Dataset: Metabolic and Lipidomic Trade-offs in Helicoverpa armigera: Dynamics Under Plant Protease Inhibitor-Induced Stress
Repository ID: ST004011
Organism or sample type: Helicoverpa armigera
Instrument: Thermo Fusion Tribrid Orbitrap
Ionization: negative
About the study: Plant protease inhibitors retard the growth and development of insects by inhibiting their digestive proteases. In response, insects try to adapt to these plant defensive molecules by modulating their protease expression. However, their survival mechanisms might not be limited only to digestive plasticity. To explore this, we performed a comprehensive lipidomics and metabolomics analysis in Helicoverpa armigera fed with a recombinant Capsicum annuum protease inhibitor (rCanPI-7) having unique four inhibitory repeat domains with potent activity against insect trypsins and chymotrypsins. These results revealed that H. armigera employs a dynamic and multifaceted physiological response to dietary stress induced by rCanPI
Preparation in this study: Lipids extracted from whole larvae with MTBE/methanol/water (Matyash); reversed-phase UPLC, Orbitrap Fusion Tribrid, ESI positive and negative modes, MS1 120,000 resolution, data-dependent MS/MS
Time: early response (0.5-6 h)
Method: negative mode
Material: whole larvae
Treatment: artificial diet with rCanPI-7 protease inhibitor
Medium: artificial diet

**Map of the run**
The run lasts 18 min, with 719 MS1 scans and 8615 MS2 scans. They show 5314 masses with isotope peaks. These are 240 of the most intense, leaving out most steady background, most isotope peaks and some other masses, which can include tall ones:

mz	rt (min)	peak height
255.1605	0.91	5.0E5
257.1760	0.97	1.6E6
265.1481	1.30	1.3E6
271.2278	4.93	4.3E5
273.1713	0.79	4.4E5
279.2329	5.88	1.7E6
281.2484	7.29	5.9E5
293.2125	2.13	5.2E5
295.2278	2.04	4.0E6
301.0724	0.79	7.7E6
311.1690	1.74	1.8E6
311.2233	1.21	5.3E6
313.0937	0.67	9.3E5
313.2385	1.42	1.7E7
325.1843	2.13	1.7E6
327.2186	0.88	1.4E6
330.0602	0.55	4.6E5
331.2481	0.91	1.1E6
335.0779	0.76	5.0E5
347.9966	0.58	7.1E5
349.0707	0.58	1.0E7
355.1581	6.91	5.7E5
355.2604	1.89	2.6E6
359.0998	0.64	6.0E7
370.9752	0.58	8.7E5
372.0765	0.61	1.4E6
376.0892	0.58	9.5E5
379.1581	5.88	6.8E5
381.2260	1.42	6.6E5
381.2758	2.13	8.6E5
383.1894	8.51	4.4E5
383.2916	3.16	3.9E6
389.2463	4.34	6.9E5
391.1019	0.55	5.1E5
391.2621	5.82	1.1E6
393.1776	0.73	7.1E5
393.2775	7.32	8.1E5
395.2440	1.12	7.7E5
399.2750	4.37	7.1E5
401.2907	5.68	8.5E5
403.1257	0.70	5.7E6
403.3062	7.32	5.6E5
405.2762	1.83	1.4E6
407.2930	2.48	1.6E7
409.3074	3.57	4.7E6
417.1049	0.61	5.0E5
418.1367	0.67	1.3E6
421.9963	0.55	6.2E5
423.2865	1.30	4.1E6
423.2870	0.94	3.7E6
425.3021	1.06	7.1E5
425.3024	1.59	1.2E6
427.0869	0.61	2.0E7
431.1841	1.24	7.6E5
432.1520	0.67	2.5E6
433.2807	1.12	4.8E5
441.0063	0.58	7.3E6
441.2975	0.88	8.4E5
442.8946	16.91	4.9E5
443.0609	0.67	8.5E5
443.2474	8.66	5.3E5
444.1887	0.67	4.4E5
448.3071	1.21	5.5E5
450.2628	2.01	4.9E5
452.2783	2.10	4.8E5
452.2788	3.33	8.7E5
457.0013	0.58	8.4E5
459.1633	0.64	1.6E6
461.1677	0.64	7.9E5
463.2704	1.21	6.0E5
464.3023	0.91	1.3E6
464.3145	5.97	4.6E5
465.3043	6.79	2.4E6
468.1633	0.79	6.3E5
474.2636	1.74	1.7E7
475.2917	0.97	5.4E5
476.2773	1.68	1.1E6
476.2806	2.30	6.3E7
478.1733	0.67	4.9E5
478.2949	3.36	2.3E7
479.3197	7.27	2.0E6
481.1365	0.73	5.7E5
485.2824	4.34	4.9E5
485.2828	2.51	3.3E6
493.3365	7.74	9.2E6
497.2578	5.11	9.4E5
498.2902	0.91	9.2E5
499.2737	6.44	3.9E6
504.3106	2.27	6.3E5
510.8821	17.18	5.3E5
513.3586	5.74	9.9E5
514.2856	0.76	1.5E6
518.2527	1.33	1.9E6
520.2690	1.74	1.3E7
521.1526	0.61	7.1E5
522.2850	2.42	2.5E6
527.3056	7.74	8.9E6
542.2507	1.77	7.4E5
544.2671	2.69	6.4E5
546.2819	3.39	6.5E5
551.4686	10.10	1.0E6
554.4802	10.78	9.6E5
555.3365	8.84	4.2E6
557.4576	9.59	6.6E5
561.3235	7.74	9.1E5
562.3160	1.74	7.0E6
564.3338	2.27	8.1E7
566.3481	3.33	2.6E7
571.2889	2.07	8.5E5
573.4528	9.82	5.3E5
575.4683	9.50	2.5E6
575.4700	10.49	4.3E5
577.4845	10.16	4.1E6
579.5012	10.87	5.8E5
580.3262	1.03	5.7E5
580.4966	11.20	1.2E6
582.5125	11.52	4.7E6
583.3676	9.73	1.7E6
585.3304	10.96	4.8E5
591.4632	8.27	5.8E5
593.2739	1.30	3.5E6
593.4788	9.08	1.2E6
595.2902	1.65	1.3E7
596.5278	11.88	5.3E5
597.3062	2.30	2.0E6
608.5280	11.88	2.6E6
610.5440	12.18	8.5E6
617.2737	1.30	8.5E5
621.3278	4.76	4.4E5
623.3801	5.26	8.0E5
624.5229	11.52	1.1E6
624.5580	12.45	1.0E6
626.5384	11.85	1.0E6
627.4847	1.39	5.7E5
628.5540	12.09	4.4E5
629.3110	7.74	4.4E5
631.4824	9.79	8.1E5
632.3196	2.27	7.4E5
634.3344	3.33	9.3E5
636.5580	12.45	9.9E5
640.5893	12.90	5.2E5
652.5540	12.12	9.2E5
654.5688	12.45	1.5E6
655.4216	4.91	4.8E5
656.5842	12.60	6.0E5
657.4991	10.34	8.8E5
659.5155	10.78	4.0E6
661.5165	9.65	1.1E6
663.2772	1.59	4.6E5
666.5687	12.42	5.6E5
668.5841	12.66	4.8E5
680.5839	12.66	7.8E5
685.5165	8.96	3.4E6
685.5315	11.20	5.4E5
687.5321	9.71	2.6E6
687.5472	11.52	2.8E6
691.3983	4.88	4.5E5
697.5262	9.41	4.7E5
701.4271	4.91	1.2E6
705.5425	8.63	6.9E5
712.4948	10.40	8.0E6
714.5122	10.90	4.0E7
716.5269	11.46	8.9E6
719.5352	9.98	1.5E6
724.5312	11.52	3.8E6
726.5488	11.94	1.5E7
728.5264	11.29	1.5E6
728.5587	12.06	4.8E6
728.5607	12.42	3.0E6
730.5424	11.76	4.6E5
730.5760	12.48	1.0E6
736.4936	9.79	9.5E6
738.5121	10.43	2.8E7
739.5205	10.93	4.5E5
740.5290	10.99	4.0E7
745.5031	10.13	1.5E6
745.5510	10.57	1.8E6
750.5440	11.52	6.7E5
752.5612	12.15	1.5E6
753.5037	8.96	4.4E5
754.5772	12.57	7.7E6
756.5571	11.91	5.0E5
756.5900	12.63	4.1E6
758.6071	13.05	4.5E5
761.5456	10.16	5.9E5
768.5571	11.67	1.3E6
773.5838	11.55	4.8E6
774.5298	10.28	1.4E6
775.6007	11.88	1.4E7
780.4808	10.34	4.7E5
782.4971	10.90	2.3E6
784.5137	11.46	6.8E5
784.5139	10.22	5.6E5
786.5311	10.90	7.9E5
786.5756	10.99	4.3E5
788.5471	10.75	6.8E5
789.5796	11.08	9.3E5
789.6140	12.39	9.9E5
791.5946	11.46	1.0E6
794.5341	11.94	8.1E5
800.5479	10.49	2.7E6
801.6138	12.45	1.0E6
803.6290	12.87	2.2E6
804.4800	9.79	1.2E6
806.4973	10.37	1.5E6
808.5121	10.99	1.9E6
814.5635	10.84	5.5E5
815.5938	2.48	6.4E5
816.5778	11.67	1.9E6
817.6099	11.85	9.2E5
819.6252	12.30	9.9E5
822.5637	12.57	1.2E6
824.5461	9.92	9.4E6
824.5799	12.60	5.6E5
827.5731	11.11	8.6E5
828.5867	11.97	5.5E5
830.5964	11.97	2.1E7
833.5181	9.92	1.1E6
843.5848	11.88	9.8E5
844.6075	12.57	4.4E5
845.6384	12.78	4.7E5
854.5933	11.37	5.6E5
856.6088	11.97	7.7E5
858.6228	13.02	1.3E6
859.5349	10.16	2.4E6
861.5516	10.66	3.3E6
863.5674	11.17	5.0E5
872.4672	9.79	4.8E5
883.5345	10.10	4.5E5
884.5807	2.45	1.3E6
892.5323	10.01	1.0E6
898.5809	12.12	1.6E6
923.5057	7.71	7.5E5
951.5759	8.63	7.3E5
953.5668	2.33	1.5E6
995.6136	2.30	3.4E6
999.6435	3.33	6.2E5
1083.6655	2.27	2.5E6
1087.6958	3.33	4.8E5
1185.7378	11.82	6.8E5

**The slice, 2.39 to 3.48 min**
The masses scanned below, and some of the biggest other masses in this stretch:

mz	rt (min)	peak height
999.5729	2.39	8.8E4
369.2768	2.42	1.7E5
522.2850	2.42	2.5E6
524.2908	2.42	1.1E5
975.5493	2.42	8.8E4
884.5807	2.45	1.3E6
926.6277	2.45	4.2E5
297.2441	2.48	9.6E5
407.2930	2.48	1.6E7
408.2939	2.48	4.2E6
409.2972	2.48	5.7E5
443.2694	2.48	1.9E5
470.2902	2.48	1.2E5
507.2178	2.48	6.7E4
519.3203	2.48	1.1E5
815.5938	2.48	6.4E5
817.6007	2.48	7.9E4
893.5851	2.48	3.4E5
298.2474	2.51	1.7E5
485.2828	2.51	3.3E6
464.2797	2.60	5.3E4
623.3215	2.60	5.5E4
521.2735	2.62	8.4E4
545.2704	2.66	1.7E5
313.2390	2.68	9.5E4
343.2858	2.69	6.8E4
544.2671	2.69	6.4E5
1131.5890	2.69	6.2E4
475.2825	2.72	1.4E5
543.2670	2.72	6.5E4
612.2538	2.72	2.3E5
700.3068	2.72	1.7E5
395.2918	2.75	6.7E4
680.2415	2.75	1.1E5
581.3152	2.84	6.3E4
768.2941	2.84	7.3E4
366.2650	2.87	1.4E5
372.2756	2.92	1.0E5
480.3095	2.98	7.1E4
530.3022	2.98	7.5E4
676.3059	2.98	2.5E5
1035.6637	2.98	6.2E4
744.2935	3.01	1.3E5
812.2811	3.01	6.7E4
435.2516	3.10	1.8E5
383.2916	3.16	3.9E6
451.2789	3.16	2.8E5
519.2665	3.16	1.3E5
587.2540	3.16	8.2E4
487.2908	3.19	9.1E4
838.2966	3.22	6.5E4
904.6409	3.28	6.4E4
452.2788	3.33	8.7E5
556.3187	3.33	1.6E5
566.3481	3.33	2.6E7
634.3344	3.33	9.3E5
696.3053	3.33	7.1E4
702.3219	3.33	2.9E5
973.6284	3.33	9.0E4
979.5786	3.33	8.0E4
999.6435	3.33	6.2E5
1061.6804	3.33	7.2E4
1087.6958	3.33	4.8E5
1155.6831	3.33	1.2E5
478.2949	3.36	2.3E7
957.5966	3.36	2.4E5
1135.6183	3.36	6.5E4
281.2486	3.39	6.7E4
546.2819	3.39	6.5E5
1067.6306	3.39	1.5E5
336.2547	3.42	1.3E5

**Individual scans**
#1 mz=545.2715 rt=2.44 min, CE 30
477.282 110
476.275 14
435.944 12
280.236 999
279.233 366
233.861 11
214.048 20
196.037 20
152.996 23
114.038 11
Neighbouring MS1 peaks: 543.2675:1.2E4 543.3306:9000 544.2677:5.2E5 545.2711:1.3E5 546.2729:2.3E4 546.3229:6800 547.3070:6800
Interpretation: Unassigned.

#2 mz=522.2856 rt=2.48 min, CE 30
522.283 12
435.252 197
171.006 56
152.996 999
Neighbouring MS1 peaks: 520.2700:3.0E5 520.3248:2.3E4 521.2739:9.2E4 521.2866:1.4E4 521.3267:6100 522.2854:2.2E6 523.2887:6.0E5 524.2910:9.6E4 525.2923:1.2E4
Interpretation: The ion is C24H45NO9P-. (p = 1.00). Class: Glycerophospholipids.
Peak formulas, by exact mass: 152.996: C3H6O5P- | 171.006: C3H8O6P- | 435.252: C21H40O7P- | 522.283: C24H45NO9P- (precursor)

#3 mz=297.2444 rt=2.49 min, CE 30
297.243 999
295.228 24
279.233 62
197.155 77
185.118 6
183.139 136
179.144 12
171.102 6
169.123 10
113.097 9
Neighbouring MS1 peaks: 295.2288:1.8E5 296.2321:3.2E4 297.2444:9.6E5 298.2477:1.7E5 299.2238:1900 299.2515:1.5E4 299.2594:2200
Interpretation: The ion is C18H33O3-. (p = 1.00).
Peak formulas, by exact mass: 113.097: C7H13O- | 169.123: C10H17O2- | 171.102: C9H15O3- | 179.144: C12H19O- | 183.139: C11H19O2- | 185.118: C10H17O3- | 197.155: C12H21O2- | 279.233: C18H31O2- | 297.243: C18H33O3- (precursor)

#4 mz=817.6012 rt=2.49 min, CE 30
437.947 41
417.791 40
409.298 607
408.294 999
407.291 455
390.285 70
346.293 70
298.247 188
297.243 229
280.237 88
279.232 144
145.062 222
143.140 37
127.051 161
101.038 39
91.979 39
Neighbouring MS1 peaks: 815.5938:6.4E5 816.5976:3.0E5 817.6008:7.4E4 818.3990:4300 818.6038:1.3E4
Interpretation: The ion at 408.294 would be the monomer if this is a proton-bound dimer.

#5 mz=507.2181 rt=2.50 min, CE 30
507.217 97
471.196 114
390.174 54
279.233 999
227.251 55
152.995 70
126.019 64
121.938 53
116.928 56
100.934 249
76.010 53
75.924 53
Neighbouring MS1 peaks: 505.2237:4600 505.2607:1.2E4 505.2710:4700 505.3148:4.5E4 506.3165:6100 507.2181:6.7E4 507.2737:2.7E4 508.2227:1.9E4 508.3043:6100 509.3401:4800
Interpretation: Precursor loses 2 H2O to 471.196.

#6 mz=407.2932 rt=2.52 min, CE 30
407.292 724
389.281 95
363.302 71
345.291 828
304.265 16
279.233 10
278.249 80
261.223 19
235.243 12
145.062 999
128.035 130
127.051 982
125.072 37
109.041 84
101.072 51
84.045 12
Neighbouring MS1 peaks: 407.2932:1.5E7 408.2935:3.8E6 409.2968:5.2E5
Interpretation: Ion C23H39N2O4-, likely [M-H]- of C23H40N2O4; structure open. (p = 0.99). Class: Carboxylic acids and derivatives.
Peak formulas, by exact mass: 101.072: C4H9N2O- | 109.041: C5H5N2O- | 127.051: C5H7N2O2- | 128.035: C5H6NO3- | 145.062: C5H9N2O3- | 278.249: C18H32NO- | 345.291: C22H37N2O- | 363.302: C22H39N2O2- | 389.281: C23H37N2O3- | 407.292: C23H39N2O4- (precursor)

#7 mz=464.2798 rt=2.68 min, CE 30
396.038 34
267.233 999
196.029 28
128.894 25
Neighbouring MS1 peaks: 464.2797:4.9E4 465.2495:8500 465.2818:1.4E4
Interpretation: Likely the lipid LPE 17:1 (C22H44NO7P, [M-H]-). (p = 0.81).
Peak formulas, by exact mass: 267.233: C17H31O2-

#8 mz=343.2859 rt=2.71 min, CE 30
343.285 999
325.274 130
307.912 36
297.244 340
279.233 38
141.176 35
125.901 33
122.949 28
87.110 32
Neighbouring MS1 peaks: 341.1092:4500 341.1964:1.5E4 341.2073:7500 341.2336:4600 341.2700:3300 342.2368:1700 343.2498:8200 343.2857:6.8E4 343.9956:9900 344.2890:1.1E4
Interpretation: The ion is C20H39O4-. (p = 0.96).
Candidates for C20H40O4 [M-H]-, with the chance of each: ethyl 10,18-dihydroxyoctadecanoate, CCOC(=O)CCCCCCCCC(O)CCCCCCCCO (0.14) | ethyl 9,18-dihydroxyoctadecanoate, CCOC(=O)CCCCCCCC(O)CCCCCCCCCO (0.07) | 10,20-Dihydroxyeicosanoic acid, O=C(O)CCCCCCCCC(O)CCCCCCCCCCO (0.03) | something else (0.76)
Peak formulas, by exact mass: 279.233: C18H31O2- | 297.244: C18H33O3- | 325.274: C20H37O3- | 343.285: C20H39O4- (precursor)

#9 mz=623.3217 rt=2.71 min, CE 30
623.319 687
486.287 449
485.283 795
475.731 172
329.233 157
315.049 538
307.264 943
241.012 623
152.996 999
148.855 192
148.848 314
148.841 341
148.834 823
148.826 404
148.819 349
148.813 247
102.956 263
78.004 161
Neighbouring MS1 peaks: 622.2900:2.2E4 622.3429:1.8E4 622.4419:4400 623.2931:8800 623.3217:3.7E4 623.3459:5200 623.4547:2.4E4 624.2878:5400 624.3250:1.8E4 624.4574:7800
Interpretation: The ion is C29H52O12P-. The spectrum may be mixed.

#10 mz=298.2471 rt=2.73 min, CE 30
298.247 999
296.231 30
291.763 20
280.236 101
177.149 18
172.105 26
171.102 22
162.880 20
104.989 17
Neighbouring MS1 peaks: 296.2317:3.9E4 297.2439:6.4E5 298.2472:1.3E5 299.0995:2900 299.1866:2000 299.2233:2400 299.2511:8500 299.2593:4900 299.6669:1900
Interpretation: The ion is C18H33O3-. The selected precursor is its M+1 isotope peak.

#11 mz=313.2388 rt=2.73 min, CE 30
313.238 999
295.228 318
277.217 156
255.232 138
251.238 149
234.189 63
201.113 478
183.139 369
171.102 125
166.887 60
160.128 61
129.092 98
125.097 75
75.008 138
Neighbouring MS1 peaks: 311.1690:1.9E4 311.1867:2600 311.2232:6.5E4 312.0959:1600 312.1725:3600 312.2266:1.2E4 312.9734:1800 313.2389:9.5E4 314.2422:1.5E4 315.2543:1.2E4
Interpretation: Likely the lipid FA 18:1;O2 (C18H34O4, [M-H]-). (p = 0.77).
Peak formulas, by exact mass: 75.008: C2H3O3- | 125.097: C8H13O- | 129.092: C7H13O2- | 171.102: C9H15O3- | 183.139: C11H19O2- | 201.113: C10H17O4- | 251.238: C17H31O- | 255.232: C16H31O2- | 277.217: C18H29O2- | 295.228: C18H31O3- | 313.238: C18H33O4- (precursor)

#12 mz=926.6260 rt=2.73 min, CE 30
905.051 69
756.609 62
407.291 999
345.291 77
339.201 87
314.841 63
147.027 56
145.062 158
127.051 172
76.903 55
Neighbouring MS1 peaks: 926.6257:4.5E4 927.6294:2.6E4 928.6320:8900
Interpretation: No annotation.

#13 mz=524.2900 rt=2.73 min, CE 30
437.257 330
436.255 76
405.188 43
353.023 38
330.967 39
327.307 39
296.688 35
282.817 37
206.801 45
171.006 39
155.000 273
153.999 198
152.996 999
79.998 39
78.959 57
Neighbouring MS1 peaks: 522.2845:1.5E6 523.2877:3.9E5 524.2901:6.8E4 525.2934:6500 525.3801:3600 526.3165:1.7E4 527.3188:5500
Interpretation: The ion is C24H45NO9P-. (p = 0.98) Class: Glycerophospholipids. The selected precursor is its M+2 isotope peak.

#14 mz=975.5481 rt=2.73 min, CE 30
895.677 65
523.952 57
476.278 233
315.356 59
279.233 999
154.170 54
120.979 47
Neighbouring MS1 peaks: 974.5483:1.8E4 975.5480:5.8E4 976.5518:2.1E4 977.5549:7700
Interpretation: Tentative composition C46H86N2NaO14P2-. This ion alone may not settle the call. (p = 0.82).
Peak formulas, by exact mass: 279.233: C18H31O2-

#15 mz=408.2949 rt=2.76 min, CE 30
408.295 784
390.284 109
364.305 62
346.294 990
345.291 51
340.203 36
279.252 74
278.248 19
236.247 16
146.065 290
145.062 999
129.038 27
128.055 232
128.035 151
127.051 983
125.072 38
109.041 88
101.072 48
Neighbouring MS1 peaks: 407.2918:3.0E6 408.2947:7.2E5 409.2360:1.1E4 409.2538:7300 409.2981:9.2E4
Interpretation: Likely the lipid FA 18:2 amide of glutamine (C23H40N2O4, [M-H]-). The selected precursor is its M+1 isotope peak. (p = 0.84)

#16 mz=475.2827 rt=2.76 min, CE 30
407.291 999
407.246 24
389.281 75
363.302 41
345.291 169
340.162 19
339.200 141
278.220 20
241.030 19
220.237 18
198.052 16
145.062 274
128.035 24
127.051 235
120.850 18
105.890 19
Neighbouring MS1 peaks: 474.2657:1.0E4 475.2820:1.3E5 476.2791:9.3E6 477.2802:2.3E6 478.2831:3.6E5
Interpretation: Ranked ion formulas (unconfirmed): C26H39N2O6-, score 0.17.

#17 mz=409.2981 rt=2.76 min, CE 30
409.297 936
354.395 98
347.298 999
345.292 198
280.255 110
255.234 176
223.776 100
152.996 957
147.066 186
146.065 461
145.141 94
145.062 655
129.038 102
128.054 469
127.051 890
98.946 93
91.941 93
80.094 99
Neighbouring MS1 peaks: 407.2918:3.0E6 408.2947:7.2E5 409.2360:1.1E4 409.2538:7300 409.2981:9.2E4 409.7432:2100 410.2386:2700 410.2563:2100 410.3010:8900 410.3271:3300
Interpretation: Tentative composition C23H39N2O4-. The selected precursor is its M+2 isotope peak.

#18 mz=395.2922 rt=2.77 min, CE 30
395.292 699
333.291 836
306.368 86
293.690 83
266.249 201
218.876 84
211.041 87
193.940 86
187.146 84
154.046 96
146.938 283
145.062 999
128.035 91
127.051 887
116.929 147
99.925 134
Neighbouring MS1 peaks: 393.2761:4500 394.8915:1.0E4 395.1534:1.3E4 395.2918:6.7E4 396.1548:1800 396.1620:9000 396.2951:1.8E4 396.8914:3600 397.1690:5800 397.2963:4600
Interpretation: Ion C22H39N2O4-, likely [M-H]- of C22H40N2O4; structure open. (p = 0.92).
Peak formulas, by exact mass: 127.051: C5H7N2O2- | 128.035: C5H6NO3- | 145.062: C5H9N2O3- | 187.146: C9H19N2O2- | 266.249: C17H32NO- | 333.291: C21H37N2O- | 395.292: C22H39N2O4- (precursor)

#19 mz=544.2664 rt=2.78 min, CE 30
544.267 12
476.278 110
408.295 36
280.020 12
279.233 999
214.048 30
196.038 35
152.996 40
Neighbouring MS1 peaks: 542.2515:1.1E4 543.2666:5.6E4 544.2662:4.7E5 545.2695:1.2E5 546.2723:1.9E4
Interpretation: Likely the lipid LPE 18:2 (C23H44NO7P, [M-H+HCOONa]-). This ion alone may not settle the call. (p = 0.83).
Peak formulas, by exact mass: 279.233: C18H31O2- | 544.267: C24H44NNaO9P- (precursor)

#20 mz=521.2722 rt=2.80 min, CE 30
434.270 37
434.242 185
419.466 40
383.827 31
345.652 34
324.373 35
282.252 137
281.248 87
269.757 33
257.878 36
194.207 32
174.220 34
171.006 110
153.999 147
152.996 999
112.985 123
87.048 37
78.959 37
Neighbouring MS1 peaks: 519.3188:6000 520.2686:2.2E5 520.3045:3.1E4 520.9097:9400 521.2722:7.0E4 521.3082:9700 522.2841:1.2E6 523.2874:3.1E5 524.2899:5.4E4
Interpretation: Likely the lipid LPS 18:2 (C24H44NO9P, [M-H]-). The selected precursor is its M+1 isotope peak. (p = 0.84)

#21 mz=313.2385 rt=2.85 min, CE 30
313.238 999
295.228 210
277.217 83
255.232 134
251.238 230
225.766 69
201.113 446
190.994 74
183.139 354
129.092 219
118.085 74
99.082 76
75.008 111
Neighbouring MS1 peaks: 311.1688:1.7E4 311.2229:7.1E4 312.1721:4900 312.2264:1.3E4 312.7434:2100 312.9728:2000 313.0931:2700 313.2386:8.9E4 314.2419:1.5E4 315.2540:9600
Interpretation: Likely the lipid FA 18:1;O2 (C18H34O4, [M-H]-). (p = 0.76).
Peak formulas, by exact mass: 75.008: C2H3O3- | 99.082: C6H11O- | 129.092: C7H13O2- | 183.139: C11H19O2- | 201.113: C10H17O4- | 251.238: C17H31O- | 255.232: C16H31O2- | 277.217: C18H29O2- | 295.228: C18H31O3- | 313.238: C18H33O4- (precursor)

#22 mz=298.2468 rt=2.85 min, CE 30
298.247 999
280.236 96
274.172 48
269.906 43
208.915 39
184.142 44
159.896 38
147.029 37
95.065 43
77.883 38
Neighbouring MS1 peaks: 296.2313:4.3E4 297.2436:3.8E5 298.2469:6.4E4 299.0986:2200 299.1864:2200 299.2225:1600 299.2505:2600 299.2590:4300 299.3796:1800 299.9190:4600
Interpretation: The ion is C18H33O3-. The selected precursor is its M+1 isotope peak.

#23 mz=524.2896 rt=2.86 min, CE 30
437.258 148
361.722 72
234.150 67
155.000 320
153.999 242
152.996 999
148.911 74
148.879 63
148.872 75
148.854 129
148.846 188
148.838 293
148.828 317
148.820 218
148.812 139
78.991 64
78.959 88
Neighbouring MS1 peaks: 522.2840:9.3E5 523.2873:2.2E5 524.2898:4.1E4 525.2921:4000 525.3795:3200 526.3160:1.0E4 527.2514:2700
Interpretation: Tentative composition C24H45NO9P-. The selected precursor is its M+2 isotope peak.

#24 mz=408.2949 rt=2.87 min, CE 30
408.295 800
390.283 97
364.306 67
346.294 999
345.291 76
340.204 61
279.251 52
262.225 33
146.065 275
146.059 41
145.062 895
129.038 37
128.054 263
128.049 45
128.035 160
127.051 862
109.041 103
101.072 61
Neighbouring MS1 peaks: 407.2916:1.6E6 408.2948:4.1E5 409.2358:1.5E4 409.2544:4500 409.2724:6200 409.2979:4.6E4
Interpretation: The ion is C23H39N2O4-. The selected precursor is its M+1 isotope peak. (p = 0.97)

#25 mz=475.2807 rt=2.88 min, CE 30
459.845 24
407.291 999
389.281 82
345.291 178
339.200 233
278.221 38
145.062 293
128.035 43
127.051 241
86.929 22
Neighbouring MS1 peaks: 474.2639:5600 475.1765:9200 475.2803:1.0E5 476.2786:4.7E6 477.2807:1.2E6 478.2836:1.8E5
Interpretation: Ranked ion formulas (unconfirmed): C26H39N2O6-, score 0.17.

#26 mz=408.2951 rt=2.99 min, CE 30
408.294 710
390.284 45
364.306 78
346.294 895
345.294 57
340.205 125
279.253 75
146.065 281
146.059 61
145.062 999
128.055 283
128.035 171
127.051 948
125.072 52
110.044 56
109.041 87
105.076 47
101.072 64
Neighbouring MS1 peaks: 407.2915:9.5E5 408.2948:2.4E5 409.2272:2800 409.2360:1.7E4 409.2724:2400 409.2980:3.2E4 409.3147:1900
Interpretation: Likely the lipid FA 18:2 amide of glutamine (C23H40N2O4, [M-H]-). The selected precursor is its M+1 isotope peak. (p = 0.85)

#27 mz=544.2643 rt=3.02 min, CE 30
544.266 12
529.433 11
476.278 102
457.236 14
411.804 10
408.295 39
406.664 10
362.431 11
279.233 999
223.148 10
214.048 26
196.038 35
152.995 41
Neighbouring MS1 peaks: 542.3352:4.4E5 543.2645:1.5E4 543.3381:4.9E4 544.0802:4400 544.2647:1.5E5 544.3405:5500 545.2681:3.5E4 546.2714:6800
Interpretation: Tentatively the lipid LPE 18:2 (C23H44NO7P, [M-H+HCOONa]-). This ion alone may not settle the call. (p = 0.57).
Peak formulas, by exact mass: 279.233: C18H31O2- | 544.266: C24H44NNaO9P- (precursor)

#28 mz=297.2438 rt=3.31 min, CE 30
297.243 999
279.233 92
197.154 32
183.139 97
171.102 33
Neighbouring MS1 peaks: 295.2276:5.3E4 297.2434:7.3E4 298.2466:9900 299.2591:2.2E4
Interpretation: The ion is C18H33O3-. (p = 1.00). Class: Fatty Acyls.
Peak formulas, by exact mass: 171.102: C9H15O3- | 183.139: C11H19O2- | 197.154: C12H21O2- | 279.233: C18H31O2- | 297.243: C18H33O3- (precursor)

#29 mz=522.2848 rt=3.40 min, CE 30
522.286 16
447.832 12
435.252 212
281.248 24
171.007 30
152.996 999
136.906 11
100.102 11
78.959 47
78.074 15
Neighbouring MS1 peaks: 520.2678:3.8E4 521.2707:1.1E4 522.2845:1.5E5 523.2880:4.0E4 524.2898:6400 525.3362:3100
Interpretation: The ion is C24H45NO9P-. (p = 1.00). Class: Glycerophospholipids.
Peak formulas, by exact mass: 78.959: O3P- | 152.996: C3H6O5P- | 435.252: C21H40O7P- | 522.286: C24H45NO9P- (precursor)

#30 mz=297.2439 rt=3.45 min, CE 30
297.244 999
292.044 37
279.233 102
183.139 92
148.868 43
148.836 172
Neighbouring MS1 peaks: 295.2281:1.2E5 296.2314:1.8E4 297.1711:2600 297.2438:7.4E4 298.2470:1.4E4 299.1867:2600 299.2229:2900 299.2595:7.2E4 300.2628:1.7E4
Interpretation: The ion is C18H33O3-. This scan alone may not settle the call.

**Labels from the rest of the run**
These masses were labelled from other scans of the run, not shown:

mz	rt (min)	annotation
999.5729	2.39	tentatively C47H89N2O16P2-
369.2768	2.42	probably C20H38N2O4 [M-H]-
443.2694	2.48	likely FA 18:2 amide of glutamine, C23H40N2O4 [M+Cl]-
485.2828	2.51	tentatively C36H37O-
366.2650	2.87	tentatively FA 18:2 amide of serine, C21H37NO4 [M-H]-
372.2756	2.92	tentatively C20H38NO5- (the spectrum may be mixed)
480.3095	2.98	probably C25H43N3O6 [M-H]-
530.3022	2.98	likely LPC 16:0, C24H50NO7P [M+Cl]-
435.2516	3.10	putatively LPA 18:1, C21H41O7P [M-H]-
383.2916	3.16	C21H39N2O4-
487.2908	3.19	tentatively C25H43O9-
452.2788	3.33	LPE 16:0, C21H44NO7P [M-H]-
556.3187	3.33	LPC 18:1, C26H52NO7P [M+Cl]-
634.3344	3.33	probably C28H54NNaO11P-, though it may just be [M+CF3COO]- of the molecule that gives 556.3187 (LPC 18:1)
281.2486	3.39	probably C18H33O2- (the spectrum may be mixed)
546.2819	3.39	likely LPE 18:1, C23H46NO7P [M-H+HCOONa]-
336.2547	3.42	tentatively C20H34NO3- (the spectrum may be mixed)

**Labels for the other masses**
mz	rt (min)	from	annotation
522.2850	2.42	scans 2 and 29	C24H45NO9P-
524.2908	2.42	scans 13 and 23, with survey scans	probably an isotope peak of 522.2850
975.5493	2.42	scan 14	tentatively C46H86N2NaO14P2-
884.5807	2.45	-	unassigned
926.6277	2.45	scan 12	unassigned
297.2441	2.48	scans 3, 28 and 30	C18H33O3-
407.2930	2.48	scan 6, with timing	probably [M-H]- of the molecule that gives 443.2694 (likely FA 18:2 amide of glutamine)
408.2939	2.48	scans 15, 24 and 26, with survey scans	probably an isotope peak of 407.2930
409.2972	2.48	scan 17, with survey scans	probably an isotope peak of 407.2930
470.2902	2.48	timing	probably [M+NO3]- of the molecule that gives 443.2694 (likely FA 18:2 amide of glutamine)
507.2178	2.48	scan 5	unassigned
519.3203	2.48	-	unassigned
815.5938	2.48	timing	probably [2M-H]- of the molecule that gives 443.2694 (likely FA 18:2 amide of glutamine)
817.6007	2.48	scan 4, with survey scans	probably an isotope peak of 815.5938
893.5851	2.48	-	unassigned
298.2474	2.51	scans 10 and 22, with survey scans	probably an isotope peak of 297.2441
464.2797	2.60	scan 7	likely LPE 17:1, C22H44NO7P [M-H]-, often an added standard
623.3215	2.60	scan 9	probably C29H52O12P- (the spectrum may be mixed)
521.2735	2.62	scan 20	perhaps an isotope peak of C24H43NO9P-
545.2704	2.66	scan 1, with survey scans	probably an isotope peak of 544.2671
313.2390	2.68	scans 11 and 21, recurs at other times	likely FA 18:1;O2, C18H34O4 [M-H]- (perhaps background, or a peak's tail)
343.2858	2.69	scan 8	C20H39O4-
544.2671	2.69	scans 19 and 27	likely LPE 18:2, C23H44NO7P [M-H+HCOONa]-
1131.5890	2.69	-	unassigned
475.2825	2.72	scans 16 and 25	unassigned
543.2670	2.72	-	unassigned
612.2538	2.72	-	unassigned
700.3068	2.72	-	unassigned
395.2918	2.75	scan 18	probably C22H40N2O4 [M-H]-
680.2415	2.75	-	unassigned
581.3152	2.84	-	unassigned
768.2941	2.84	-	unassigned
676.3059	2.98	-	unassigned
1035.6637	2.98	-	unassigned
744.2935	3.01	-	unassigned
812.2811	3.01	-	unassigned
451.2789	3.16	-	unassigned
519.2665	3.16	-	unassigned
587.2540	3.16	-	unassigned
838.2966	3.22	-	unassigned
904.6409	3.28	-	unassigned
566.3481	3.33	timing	probably [M+HCOO]- of the molecule that gives 556.3187 (LPC 18:1)
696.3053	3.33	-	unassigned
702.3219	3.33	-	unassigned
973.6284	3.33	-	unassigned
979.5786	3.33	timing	probably [2M+Na-2H]- of the molecule that gives 546.2819 (likely LPE 18:1)
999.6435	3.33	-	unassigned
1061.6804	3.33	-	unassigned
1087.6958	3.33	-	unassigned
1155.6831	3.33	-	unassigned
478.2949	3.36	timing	probably [M-H]- of the molecule that gives 546.2819 (likely LPE 18:1)
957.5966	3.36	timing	probably [2M-H]- of the molecule that gives 546.2819 (likely LPE 18:1)
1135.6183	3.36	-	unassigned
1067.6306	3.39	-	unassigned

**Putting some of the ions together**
- At 2.48 min, 4 masses probably come from one molecule, likely FA 18:2 amide of glutamine (C23H40N2O4): 443.2694 [M+Cl]-, 407.2930 [M-H]-, 470.2902 [M+NO3]- and 815.5938 [2M-H]-.
- At 3.33 min, 2 masses probably come from one molecule, LPC 18:1 (C26H52NO7P): 556.3187 [M+Cl]- and 566.3481 [M+HCOO]-.
- At 3.39 min, 4 masses probably come from one molecule, likely LPE 18:1 (C23H46NO7P): 546.2819 [M-H+HCOONa]-, 478.2949 [M-H]-, 957.5966 [2M-H]- and 979.5786 [2M+Na-2H]-.